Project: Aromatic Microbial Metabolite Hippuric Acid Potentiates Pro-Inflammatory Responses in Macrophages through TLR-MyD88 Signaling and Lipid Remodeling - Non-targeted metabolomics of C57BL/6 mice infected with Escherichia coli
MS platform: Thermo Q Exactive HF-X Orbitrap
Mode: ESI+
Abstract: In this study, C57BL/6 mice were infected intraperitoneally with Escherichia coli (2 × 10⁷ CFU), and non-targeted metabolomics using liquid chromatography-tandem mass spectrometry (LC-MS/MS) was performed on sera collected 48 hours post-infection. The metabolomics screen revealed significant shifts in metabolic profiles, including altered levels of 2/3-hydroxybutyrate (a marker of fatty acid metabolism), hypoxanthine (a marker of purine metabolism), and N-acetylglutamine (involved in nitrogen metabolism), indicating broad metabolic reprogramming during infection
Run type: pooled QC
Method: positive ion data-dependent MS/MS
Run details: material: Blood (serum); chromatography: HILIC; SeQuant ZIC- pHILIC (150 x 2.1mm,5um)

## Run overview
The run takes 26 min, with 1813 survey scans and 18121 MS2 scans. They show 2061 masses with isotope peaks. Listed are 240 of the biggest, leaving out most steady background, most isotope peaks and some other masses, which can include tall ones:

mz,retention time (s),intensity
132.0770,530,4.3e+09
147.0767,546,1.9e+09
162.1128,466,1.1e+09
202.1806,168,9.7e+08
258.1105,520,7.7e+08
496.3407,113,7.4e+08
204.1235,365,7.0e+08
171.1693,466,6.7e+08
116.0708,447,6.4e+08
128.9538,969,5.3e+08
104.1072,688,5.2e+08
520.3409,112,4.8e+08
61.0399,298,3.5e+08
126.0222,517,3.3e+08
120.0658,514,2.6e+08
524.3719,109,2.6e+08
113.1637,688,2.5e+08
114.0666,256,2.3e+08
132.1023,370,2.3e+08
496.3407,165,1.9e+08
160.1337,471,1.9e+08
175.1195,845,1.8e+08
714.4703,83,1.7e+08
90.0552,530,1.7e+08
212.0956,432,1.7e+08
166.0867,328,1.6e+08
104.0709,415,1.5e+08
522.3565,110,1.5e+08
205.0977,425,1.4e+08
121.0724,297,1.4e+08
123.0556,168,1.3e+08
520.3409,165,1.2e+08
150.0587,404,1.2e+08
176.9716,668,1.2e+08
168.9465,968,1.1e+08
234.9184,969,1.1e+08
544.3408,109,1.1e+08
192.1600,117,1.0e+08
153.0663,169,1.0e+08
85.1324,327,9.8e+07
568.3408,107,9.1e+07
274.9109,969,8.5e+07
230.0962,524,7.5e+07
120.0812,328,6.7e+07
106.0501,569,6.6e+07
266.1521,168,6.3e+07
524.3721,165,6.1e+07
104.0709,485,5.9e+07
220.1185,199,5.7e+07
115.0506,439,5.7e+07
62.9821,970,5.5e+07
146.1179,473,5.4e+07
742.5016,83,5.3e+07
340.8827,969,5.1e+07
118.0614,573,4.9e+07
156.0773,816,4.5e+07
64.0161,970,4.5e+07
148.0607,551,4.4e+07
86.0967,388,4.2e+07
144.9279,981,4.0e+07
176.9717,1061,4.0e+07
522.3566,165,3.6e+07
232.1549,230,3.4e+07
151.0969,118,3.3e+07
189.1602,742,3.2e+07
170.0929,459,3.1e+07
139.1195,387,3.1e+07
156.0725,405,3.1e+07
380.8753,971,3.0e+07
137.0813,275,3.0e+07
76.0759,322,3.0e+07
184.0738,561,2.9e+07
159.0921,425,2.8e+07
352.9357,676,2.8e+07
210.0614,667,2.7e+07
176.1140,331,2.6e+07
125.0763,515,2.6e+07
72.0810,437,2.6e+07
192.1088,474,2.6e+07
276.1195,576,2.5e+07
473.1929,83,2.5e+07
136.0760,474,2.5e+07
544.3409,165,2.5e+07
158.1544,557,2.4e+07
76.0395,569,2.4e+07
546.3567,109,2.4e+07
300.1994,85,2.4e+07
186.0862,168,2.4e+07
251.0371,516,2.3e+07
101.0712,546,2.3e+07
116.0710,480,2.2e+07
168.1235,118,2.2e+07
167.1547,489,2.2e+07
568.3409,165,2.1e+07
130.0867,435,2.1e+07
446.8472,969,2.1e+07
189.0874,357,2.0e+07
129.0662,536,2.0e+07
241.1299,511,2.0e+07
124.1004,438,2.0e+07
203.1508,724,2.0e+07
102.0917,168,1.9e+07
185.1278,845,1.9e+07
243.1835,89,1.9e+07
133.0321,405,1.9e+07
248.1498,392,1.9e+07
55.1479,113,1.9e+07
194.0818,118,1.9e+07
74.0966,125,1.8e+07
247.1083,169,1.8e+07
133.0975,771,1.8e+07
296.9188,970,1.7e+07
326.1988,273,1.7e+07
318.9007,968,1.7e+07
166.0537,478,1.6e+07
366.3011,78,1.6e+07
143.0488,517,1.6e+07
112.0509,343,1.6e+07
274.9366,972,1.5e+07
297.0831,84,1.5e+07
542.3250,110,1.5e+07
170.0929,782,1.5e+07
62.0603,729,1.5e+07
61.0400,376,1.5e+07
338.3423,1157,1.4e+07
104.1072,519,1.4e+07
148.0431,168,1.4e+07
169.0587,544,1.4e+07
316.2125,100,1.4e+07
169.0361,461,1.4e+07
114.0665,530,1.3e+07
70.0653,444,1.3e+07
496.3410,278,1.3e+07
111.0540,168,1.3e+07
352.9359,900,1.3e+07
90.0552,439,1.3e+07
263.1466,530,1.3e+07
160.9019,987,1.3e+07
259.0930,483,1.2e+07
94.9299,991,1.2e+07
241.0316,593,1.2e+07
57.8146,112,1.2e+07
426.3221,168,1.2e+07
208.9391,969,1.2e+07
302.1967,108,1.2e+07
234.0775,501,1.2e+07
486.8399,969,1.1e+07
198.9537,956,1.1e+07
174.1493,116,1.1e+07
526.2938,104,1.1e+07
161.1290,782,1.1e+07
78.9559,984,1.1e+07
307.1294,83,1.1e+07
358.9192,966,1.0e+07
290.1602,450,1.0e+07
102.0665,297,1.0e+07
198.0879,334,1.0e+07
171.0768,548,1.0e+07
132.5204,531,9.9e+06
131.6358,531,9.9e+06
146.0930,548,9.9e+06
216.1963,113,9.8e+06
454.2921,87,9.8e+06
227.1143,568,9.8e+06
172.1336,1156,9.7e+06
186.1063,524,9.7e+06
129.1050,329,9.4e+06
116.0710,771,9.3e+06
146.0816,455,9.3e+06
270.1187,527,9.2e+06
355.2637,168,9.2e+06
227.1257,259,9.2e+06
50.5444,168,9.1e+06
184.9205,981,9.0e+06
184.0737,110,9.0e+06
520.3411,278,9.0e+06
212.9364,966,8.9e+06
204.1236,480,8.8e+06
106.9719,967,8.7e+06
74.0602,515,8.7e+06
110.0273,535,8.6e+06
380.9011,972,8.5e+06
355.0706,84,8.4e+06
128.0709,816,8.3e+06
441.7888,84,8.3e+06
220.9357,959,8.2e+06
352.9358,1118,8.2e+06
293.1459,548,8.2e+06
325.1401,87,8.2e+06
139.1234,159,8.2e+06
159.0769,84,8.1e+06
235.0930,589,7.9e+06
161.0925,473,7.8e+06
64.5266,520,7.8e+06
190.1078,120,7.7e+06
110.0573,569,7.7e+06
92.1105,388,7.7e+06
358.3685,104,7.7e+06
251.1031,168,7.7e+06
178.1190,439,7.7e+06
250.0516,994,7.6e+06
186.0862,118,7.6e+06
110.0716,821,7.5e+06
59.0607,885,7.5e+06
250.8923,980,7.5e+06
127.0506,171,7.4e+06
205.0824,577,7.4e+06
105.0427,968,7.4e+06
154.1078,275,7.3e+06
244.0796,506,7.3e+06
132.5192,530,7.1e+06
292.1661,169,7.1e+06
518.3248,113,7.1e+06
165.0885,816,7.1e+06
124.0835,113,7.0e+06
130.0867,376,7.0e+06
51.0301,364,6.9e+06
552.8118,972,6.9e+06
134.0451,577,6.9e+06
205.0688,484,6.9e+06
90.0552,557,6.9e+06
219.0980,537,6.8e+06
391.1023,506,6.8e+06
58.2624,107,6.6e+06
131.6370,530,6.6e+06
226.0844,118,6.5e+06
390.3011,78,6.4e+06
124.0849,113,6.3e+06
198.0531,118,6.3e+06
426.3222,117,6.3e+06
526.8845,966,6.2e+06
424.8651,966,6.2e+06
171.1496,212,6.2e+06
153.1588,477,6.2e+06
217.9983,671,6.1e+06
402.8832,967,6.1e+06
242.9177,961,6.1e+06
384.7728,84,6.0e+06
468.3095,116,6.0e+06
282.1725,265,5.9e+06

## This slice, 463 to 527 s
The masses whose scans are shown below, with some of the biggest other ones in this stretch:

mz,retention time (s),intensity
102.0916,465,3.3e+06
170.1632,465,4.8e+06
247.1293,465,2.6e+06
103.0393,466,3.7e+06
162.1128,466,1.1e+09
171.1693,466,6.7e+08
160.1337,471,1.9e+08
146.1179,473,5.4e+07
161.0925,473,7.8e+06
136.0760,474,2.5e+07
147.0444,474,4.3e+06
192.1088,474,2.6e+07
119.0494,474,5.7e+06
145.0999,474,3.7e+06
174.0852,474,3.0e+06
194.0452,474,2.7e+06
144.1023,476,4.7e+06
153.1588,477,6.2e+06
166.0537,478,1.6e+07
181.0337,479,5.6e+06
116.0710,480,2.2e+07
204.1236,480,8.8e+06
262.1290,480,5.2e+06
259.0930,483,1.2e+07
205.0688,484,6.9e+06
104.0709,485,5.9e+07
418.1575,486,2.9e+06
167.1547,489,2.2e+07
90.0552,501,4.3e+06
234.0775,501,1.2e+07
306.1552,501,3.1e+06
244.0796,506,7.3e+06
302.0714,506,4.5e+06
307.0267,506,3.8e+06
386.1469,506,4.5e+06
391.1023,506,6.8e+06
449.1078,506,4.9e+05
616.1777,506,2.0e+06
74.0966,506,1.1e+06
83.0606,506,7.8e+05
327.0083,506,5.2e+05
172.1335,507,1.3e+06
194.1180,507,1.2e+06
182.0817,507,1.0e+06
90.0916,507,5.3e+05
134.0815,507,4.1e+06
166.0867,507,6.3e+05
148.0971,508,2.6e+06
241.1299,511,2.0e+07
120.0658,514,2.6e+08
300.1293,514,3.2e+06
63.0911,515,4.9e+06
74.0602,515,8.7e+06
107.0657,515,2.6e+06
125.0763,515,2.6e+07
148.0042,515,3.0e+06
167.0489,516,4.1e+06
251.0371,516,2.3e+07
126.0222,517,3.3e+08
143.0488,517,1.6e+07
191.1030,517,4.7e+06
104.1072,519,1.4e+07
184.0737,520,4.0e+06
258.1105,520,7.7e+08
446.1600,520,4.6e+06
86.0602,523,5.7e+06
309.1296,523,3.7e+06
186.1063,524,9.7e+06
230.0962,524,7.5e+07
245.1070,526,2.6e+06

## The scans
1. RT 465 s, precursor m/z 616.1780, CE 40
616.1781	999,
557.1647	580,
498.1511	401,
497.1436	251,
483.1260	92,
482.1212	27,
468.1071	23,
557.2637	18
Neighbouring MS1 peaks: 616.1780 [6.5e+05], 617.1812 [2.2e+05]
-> Ranked ion formulas (unconfirmed): C28H30N3O13+, score 0.24.

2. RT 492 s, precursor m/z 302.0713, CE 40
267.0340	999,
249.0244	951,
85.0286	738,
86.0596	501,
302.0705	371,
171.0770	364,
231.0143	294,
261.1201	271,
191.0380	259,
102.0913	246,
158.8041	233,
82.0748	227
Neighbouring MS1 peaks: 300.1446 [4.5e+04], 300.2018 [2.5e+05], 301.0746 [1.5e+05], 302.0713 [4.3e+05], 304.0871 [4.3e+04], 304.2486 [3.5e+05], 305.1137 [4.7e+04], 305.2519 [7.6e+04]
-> Mass differences fit H2O + NH3 to 267.0340. Small ions: 85.0286 C4H5O2+.

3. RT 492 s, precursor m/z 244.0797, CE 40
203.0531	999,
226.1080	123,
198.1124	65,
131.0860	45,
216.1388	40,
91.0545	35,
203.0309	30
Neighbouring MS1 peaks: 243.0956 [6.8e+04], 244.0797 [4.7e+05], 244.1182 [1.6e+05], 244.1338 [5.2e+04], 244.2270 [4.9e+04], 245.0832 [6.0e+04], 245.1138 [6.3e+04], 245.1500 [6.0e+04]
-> Ion formula probably C8H15NNaO6+. This ion alone may not settle the call. (p = 0.87).
Peaks: 203.0531 = C6H12NaO6+ loss of C2H3N

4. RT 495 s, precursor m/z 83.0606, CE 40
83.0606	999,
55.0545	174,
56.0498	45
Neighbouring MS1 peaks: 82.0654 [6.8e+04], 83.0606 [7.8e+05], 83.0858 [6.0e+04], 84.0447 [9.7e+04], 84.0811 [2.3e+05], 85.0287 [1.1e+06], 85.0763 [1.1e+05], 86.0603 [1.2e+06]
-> C4H7N2+; most likely C4H6N2 as [M+H]+. No structure assigned.

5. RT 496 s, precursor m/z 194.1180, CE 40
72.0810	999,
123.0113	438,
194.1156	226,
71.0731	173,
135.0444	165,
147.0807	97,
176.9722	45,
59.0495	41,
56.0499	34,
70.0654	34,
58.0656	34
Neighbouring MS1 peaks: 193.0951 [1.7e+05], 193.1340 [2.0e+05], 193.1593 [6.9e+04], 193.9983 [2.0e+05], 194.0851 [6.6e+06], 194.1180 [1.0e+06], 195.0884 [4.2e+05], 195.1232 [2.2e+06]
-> Small ions: 72.0810 C4H10N+. The spectrum may be mixed.

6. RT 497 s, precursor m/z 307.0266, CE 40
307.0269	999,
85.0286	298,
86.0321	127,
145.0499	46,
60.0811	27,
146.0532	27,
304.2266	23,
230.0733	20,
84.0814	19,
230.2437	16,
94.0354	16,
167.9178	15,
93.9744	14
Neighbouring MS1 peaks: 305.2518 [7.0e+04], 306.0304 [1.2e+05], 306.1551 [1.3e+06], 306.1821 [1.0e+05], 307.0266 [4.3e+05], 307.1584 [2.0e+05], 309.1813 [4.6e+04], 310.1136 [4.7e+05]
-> Likely inorganic or metal-containing ion. This scan alone may not settle the call. (p = 0.78)

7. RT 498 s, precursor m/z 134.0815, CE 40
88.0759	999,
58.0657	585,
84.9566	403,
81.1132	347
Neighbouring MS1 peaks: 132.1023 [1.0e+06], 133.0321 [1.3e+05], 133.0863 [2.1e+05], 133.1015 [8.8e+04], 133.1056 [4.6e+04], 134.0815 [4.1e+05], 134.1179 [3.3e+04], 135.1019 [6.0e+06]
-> Composition C5H12NO3+; not identified further. (p = 0.99).
Peaks: 88.0759 = C4H10NO+ loss of CH2O2 | 58.0657 = C3H8N+ loss of C2H4O3
Structure candidates for C5H11NO3 [M+H]+, most likely first: O-methyl-threonine, COC(C)C(N)C(=O)O (37%) | 3-(dimethylamino)-2-hydroxypropanoic acid, CN(C)CC(O)C(=O)O (10%) | 2-[ethyl(methyl)amino]-2-hydroxyacetic acid, CCN(C)C(O)C(=O)O (4%) | none of these (49%)

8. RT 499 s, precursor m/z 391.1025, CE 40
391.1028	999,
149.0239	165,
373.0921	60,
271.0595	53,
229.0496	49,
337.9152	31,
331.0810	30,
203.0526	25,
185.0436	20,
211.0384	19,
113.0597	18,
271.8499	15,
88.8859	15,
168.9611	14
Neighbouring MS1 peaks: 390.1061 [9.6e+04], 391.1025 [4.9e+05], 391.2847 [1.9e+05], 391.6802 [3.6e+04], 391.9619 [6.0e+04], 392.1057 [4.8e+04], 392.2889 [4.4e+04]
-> Mass differences fit H2O to 373.0921, C2H4O2 to 331.0810, C6H10O5 to 229.0496, C6H12O6 to 211.0384. Ranked ion formulas (unconfirmed): C13H20N4O8P+, score 0.84. The first would be C13H19N4O8P as [M+H]+. Assuming C13H20N4O8P+: assigned ions: 373.0921 C13H18N4O7P+, 331.0810 C11H16N4O6P+, 271.0595 C9H12N4O4P+, 229.0496 C7H10N4O3P+, 149.0239 C8H5O3+, 113.0597 C6H9O2+.

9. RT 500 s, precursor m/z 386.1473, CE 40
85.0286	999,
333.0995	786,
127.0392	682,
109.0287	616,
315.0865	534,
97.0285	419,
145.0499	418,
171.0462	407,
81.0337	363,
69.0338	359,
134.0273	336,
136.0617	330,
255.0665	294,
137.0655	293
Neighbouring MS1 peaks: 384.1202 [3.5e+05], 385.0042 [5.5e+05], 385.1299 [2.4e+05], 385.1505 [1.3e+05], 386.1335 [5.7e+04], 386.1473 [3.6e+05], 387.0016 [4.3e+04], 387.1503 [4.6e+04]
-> Small ions: 145.0499 C6H9O4+, 136.0617 C5H6N5+, 127.0392 C6H7O3+, 109.0287 C6H5O2+, 97.0285 C5H5O2+, 85.0286 C4H5O2+, 81.0337 C5H5O+, 69.0338 C4H5O+.

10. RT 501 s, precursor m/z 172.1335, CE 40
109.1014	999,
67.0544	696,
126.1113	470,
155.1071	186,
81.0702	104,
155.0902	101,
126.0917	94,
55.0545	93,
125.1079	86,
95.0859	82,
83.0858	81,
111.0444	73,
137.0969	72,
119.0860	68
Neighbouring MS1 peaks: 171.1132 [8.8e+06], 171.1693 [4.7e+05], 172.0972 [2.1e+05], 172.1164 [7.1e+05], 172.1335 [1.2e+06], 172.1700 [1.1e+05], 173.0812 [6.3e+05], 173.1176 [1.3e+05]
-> Composition C9H18NO2+; not identified further. (p = 1.00).
Peaks: 155.1071 = C9H15O2+ loss of NH3 | 137.0969 = C9H13O+ loss of H2O + NH3 | 119.0860 = C9H11+ loss of 2 H2O + NH3 | 109.1014 = C8H13+ loss of CH5NO2 | 95.0859 = C7H11+ loss of C2H7NO2 | 83.0858 = C6H11+ loss of C3H7NO2 | 81.0702 = C6H9+ loss of C3H9NO2 | 67.0544 = C5H7+ loss of C4H11NO2 | 55.0545 = C4H7+ loss of C5H11NO2

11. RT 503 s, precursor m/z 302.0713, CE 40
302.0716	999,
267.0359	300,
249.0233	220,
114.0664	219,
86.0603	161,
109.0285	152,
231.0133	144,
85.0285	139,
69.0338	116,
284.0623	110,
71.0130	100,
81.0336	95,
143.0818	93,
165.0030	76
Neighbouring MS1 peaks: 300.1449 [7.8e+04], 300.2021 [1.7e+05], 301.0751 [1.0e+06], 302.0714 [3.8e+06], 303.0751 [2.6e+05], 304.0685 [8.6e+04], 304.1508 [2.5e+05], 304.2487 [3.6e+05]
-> Small ions: 109.0285 C6H5O2+, 86.0603 C4H8NO+, 85.0285 C4H5O2+, 81.0336 C5H5O+, 71.0130 C3H3O2+, 69.0338 C4H5O+.

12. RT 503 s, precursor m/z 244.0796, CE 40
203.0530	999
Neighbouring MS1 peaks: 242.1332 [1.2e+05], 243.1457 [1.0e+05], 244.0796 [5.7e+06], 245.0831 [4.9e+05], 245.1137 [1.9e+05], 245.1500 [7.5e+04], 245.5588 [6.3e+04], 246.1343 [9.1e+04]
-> Ion formula probably C8H15NNaO6+. This ion alone may not settle the call. (p = 0.86).
Peaks: 203.0530 = C6H12NaO6+ loss of C2H3N

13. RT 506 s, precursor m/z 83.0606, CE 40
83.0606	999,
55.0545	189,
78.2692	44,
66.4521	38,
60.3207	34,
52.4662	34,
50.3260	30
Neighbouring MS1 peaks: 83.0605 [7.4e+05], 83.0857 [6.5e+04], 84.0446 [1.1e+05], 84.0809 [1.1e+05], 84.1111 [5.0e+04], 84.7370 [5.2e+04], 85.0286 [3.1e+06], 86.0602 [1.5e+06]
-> Composition C4H7N2+; not identified further. This scan alone may not settle the call.

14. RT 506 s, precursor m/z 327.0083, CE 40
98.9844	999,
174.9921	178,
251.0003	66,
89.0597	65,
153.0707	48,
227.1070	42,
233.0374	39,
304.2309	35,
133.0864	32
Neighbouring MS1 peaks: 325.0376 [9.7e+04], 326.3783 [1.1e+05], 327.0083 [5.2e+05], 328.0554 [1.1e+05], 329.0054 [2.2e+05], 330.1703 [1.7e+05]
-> Ion formula probably C9H19Cl3O4P+. (p = 0.88) Class: Organic phosphoric acids and derivatives.

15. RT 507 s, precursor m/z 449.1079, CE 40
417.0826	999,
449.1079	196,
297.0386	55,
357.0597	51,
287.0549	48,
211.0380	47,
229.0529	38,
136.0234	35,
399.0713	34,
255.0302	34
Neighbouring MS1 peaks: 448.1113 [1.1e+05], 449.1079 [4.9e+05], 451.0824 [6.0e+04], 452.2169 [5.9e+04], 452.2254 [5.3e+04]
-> Mass differences fit CH4O to 417.0826. Ranked ion formulas (unconfirmed): C15H22N4O10P+, score 0.27.

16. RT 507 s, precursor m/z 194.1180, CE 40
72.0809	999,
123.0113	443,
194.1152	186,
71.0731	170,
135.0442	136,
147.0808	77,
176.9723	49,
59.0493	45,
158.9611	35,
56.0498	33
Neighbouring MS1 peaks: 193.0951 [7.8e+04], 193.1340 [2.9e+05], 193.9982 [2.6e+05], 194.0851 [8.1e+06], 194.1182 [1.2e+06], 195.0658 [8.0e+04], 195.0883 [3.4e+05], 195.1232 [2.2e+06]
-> Small ions: 72.0809 C4H10N+. The spectrum may be mixed.

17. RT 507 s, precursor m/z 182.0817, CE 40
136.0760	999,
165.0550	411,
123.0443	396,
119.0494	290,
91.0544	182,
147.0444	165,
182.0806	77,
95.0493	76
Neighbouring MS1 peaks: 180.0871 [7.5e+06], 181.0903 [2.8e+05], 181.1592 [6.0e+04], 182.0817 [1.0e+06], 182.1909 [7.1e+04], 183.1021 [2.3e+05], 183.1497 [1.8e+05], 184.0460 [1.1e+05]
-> Tyrosine, C9H11NO3, [M+H]+, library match (level 2). SMILES NC(Cc1ccc(O)cc1)C(=O)O. Belongs to Carboxylic acids and derivatives.
Peaks: 182.0806 = precursor | 165.0550 = C9H9O3+ loss of NH3 | 147.0444 = C9H7O2+ loss of H2O + NH3 | 136.0760 = C8H10NO+ loss of CH2O2 | 123.0443 = C7H7O2+ loss of C2H5NO | 119.0494 = C8H7O+ loss of CH5NO2 | 95.0493 = C6H7O+ loss of C3H5NO2 | 91.0544 = C7H7+ loss of C2H5NO3

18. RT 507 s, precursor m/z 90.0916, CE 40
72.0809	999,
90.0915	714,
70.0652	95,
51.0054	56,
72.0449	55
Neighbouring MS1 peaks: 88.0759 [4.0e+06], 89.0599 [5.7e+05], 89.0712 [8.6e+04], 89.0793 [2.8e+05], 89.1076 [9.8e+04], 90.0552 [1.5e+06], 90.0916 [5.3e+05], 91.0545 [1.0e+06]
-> Composition C4H12NO+; not identified further. (p = 1.00). Class: Organonitrogen compounds. Possibly formed in the source.
Peaks: 90.0915 = precursor | 72.0809 = C4H10N+ loss of H2O

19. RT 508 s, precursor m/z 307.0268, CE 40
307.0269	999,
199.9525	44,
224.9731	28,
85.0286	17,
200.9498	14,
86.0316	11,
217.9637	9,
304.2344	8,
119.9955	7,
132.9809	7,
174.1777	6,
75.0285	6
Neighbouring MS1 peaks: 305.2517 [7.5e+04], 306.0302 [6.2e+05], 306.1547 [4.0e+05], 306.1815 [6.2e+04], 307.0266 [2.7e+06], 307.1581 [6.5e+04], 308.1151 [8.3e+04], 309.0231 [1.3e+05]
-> Likely inorganic or metal-containing ion. (p = 0.80)

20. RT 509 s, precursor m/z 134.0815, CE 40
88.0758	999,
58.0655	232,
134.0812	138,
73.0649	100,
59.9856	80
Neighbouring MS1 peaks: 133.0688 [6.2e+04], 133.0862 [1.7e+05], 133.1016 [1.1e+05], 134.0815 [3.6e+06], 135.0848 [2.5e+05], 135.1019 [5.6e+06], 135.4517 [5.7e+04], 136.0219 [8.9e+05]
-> Composition C5H12NO3+; not identified further. (p = 1.00).
Peaks: 134.0812 = precursor | 88.0758 = C4H10NO+ loss of CH2O2 | 73.0649 = C4H9O+ loss of CH3NO2 | 58.0655 = C3H8N+ loss of C2H4O3

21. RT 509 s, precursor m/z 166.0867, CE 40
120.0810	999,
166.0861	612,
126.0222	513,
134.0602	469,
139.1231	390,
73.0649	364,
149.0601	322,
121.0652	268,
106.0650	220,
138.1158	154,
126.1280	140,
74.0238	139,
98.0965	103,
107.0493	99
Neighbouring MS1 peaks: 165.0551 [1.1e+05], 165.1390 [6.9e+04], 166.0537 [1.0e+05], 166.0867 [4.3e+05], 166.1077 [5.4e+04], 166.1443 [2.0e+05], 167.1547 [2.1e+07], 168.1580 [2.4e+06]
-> Composition C9H12NO2+; not identified further. (p = 1.00).
Peaks: 166.0861 = precursor | 149.0601 = C9H9O2+ loss of NH3 | 134.0602 = C8H8NO+ loss of CH4O | 121.0652 = C8H9O+ loss of CH3NO | 120.0810 = C8H10N+ loss of CH2O2 | 107.0493 = C7H7O+ loss of C2H5NO | 106.0650 = C7H8N+ loss of C2H4O2 | 74.0238 = C2H4NO2+ loss of C7H8 | 73.0649 = C4H9O+ loss of C5H3NO

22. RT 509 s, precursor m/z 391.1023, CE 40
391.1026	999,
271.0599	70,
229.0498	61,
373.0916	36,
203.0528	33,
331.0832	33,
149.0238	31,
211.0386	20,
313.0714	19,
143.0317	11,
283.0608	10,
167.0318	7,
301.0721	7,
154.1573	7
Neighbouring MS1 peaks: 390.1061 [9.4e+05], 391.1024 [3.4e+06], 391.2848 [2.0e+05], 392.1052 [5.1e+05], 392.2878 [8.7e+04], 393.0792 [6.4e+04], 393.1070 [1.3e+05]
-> Mass differences fit H2O to 373.0916, C6H10O5 to 229.0498, C6H12O6 to 211.0386. Ranked ion formulas (unconfirmed): C18H16N4NaO5+, score 0.16.

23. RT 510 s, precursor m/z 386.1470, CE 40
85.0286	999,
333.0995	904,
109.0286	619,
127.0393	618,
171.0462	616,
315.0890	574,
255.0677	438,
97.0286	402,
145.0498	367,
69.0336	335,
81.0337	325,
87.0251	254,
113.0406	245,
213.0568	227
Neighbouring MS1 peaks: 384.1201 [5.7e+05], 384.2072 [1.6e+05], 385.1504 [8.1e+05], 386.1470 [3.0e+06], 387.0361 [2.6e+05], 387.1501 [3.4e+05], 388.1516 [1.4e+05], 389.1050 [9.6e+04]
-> Small ions: 145.0498 C6H9O4+, 127.0393 C6H7O3+, 109.0286 C6H5O2+, 97.0286 C5H5O2+, 85.0286 C4H5O2+, 81.0337 C5H5O+, 69.0336 C4H5O+.

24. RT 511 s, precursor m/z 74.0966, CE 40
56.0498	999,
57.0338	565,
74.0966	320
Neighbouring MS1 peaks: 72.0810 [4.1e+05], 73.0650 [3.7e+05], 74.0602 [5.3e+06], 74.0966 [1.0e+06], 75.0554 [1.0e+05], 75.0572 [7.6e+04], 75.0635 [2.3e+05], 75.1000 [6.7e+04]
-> Composition C4H12N+; not identified further. The spectrum may be mixed.

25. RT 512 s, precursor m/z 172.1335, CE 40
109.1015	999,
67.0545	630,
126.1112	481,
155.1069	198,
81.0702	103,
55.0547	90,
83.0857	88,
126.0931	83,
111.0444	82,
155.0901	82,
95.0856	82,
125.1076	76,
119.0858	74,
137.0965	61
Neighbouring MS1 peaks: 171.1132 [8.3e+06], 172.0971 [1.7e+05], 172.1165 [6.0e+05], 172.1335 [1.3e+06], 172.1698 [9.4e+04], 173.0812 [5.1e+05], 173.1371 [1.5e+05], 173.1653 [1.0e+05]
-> Composition C9H18NO2+; not identified further. (p = 1.00).
Peaks: 155.1069 = C9H15O2+ loss of NH3 | 137.0965 = C9H13O+ loss of H2O + NH3 | 119.0858 = C9H11+ loss of 2 H2O + NH3 | 109.1015 = C8H13+ loss of CH5NO2 | 95.0856 = C7H11+ loss of C2H7NO2 | 83.0857 = C6H11+ loss of C3H7NO2 | 81.0702 = C6H9+ loss of C3H9NO2 | 67.0545 = C5H7+ loss of C4H11NO2 | 55.0547 = C4H7+ loss of C5H11NO2

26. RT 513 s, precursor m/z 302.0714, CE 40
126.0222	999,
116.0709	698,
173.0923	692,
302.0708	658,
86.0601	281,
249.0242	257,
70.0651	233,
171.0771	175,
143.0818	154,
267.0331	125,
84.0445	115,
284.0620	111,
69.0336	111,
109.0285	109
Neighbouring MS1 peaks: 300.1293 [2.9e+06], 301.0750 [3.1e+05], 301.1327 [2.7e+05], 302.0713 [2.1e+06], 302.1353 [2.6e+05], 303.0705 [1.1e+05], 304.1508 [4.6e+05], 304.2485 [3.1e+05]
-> Mass differences fit H2O to 284.0620. Small ions: 116.0709 C5H10NO2+, 109.0285 C6H5O2+, 86.0601 C4H8NO+, 84.0445 C4H6NO+, 70.0651 C4H8N+, 69.0336 C4H5O+.

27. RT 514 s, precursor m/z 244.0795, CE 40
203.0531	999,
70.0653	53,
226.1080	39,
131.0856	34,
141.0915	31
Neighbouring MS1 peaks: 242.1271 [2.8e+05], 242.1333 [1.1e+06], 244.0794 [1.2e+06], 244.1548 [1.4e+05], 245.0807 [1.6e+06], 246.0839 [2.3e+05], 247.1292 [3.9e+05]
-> Small ions: 70.0653 C4H8N+.

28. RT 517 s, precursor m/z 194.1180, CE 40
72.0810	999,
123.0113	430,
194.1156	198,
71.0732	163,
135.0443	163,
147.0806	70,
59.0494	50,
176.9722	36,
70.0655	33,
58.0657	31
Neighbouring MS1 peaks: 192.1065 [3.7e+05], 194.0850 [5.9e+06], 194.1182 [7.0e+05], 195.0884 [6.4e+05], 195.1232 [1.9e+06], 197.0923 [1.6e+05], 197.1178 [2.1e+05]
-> Small ions: 72.0810 C4H10N+, 59.0494 C3H7O+. The spectrum may be mixed.

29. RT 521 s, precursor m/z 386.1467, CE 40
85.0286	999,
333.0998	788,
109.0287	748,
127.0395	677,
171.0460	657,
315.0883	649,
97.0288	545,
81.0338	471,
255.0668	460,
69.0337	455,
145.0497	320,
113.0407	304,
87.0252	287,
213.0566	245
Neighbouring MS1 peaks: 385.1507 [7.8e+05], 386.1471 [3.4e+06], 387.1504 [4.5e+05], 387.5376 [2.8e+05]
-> Small ions: 127.0395 C6H7O3+, 109.0287 C6H5O2+, 97.0288 C5H5O2+, 85.0286 C4H5O2+, 81.0338 C5H5O+, 69.0337 C4H5O+.

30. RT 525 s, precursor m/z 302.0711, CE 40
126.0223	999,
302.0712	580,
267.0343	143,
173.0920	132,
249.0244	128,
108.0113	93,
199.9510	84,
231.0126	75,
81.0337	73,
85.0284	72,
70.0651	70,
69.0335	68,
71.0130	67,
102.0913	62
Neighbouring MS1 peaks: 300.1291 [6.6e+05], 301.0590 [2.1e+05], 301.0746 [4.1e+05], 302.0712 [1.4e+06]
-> Mass differences fit H2O + NH3 to 267.0343. Small ions: 102.0913 C5H12NO+, 85.0284 C4H5O2+, 81.0337 C5H5O+, 71.0130 C3H3O2+, 70.0651 C4H8N+, 69.0335 C4H5O+.

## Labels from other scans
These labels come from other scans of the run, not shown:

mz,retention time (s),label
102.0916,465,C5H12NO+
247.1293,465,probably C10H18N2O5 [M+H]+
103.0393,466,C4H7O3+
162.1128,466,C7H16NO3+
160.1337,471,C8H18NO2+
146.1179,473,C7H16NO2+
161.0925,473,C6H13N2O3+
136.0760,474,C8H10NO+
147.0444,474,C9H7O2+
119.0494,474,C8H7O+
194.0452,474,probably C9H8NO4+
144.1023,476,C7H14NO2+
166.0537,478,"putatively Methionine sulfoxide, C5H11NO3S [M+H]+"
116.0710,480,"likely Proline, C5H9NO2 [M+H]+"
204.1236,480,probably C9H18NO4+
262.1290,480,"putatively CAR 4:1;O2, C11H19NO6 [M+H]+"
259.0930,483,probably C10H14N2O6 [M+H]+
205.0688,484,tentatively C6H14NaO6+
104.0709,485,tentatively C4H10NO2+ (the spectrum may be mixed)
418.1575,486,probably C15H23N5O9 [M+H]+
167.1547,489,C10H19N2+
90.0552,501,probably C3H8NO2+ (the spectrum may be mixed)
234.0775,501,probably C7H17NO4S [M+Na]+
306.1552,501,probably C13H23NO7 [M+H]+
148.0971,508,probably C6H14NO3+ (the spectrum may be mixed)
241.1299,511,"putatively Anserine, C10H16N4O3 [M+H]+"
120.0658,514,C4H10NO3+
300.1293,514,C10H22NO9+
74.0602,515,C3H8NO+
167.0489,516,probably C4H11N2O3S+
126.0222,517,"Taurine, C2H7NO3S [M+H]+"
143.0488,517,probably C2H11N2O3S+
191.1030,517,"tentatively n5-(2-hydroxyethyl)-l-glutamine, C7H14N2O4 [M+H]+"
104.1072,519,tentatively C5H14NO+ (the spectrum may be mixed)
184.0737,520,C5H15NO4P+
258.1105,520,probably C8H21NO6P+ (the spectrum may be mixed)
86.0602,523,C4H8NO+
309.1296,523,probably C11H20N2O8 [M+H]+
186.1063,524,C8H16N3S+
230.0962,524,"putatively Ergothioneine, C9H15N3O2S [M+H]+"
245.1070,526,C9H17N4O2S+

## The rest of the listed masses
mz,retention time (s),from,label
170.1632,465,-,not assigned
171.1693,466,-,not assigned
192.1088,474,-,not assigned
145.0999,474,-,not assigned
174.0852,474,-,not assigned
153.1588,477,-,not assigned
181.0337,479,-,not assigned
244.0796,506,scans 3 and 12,tentatively C8H15NNaO6+
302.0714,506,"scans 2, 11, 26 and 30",not assigned
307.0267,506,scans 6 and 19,probably an inorganic or metal-containing ion
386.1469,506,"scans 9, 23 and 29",not assigned
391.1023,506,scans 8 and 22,not assigned
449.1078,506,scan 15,not assigned
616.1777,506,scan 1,not assigned
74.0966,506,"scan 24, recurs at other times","probably C4H12N+ (the spectrum may be mixed) (perhaps background, or a peak's tail)"
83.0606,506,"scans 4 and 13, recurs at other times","probably C4H6N2 [M+H]+ (perhaps background, or a peak's tail)"
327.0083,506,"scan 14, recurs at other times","tentatively C9H19Cl3O4P+ (perhaps background, or a peak's tail)"
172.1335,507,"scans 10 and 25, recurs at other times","C9H18NO2+ (perhaps background, or a peak's tail)"
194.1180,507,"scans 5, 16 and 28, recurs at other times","not assigned (perhaps background, or a peak's tail)"
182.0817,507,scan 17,"putatively Tyrosine, C9H11NO3 [M+H]+"
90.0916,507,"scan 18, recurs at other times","C4H12NO+ (perhaps background, or a peak's tail)"
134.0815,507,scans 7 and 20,C5H12NO3+
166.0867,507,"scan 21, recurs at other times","C9H12NO2+ (perhaps background, or a peak's tail)"
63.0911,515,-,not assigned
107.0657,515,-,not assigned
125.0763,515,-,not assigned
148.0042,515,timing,probably [M+Na]+ of the molecule that gives 126.0222 (Taurine)
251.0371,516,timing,probably [2M+H]+ of the molecule that gives 126.0222 (Taurine)
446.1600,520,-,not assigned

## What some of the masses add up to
- At 517 s, 3 masses probably come from one molecule, Taurine (C2H7NO3S): 126.0222 [M+H]+, 148.0042 [M+Na]+ and 251.0371 [2M+H]+.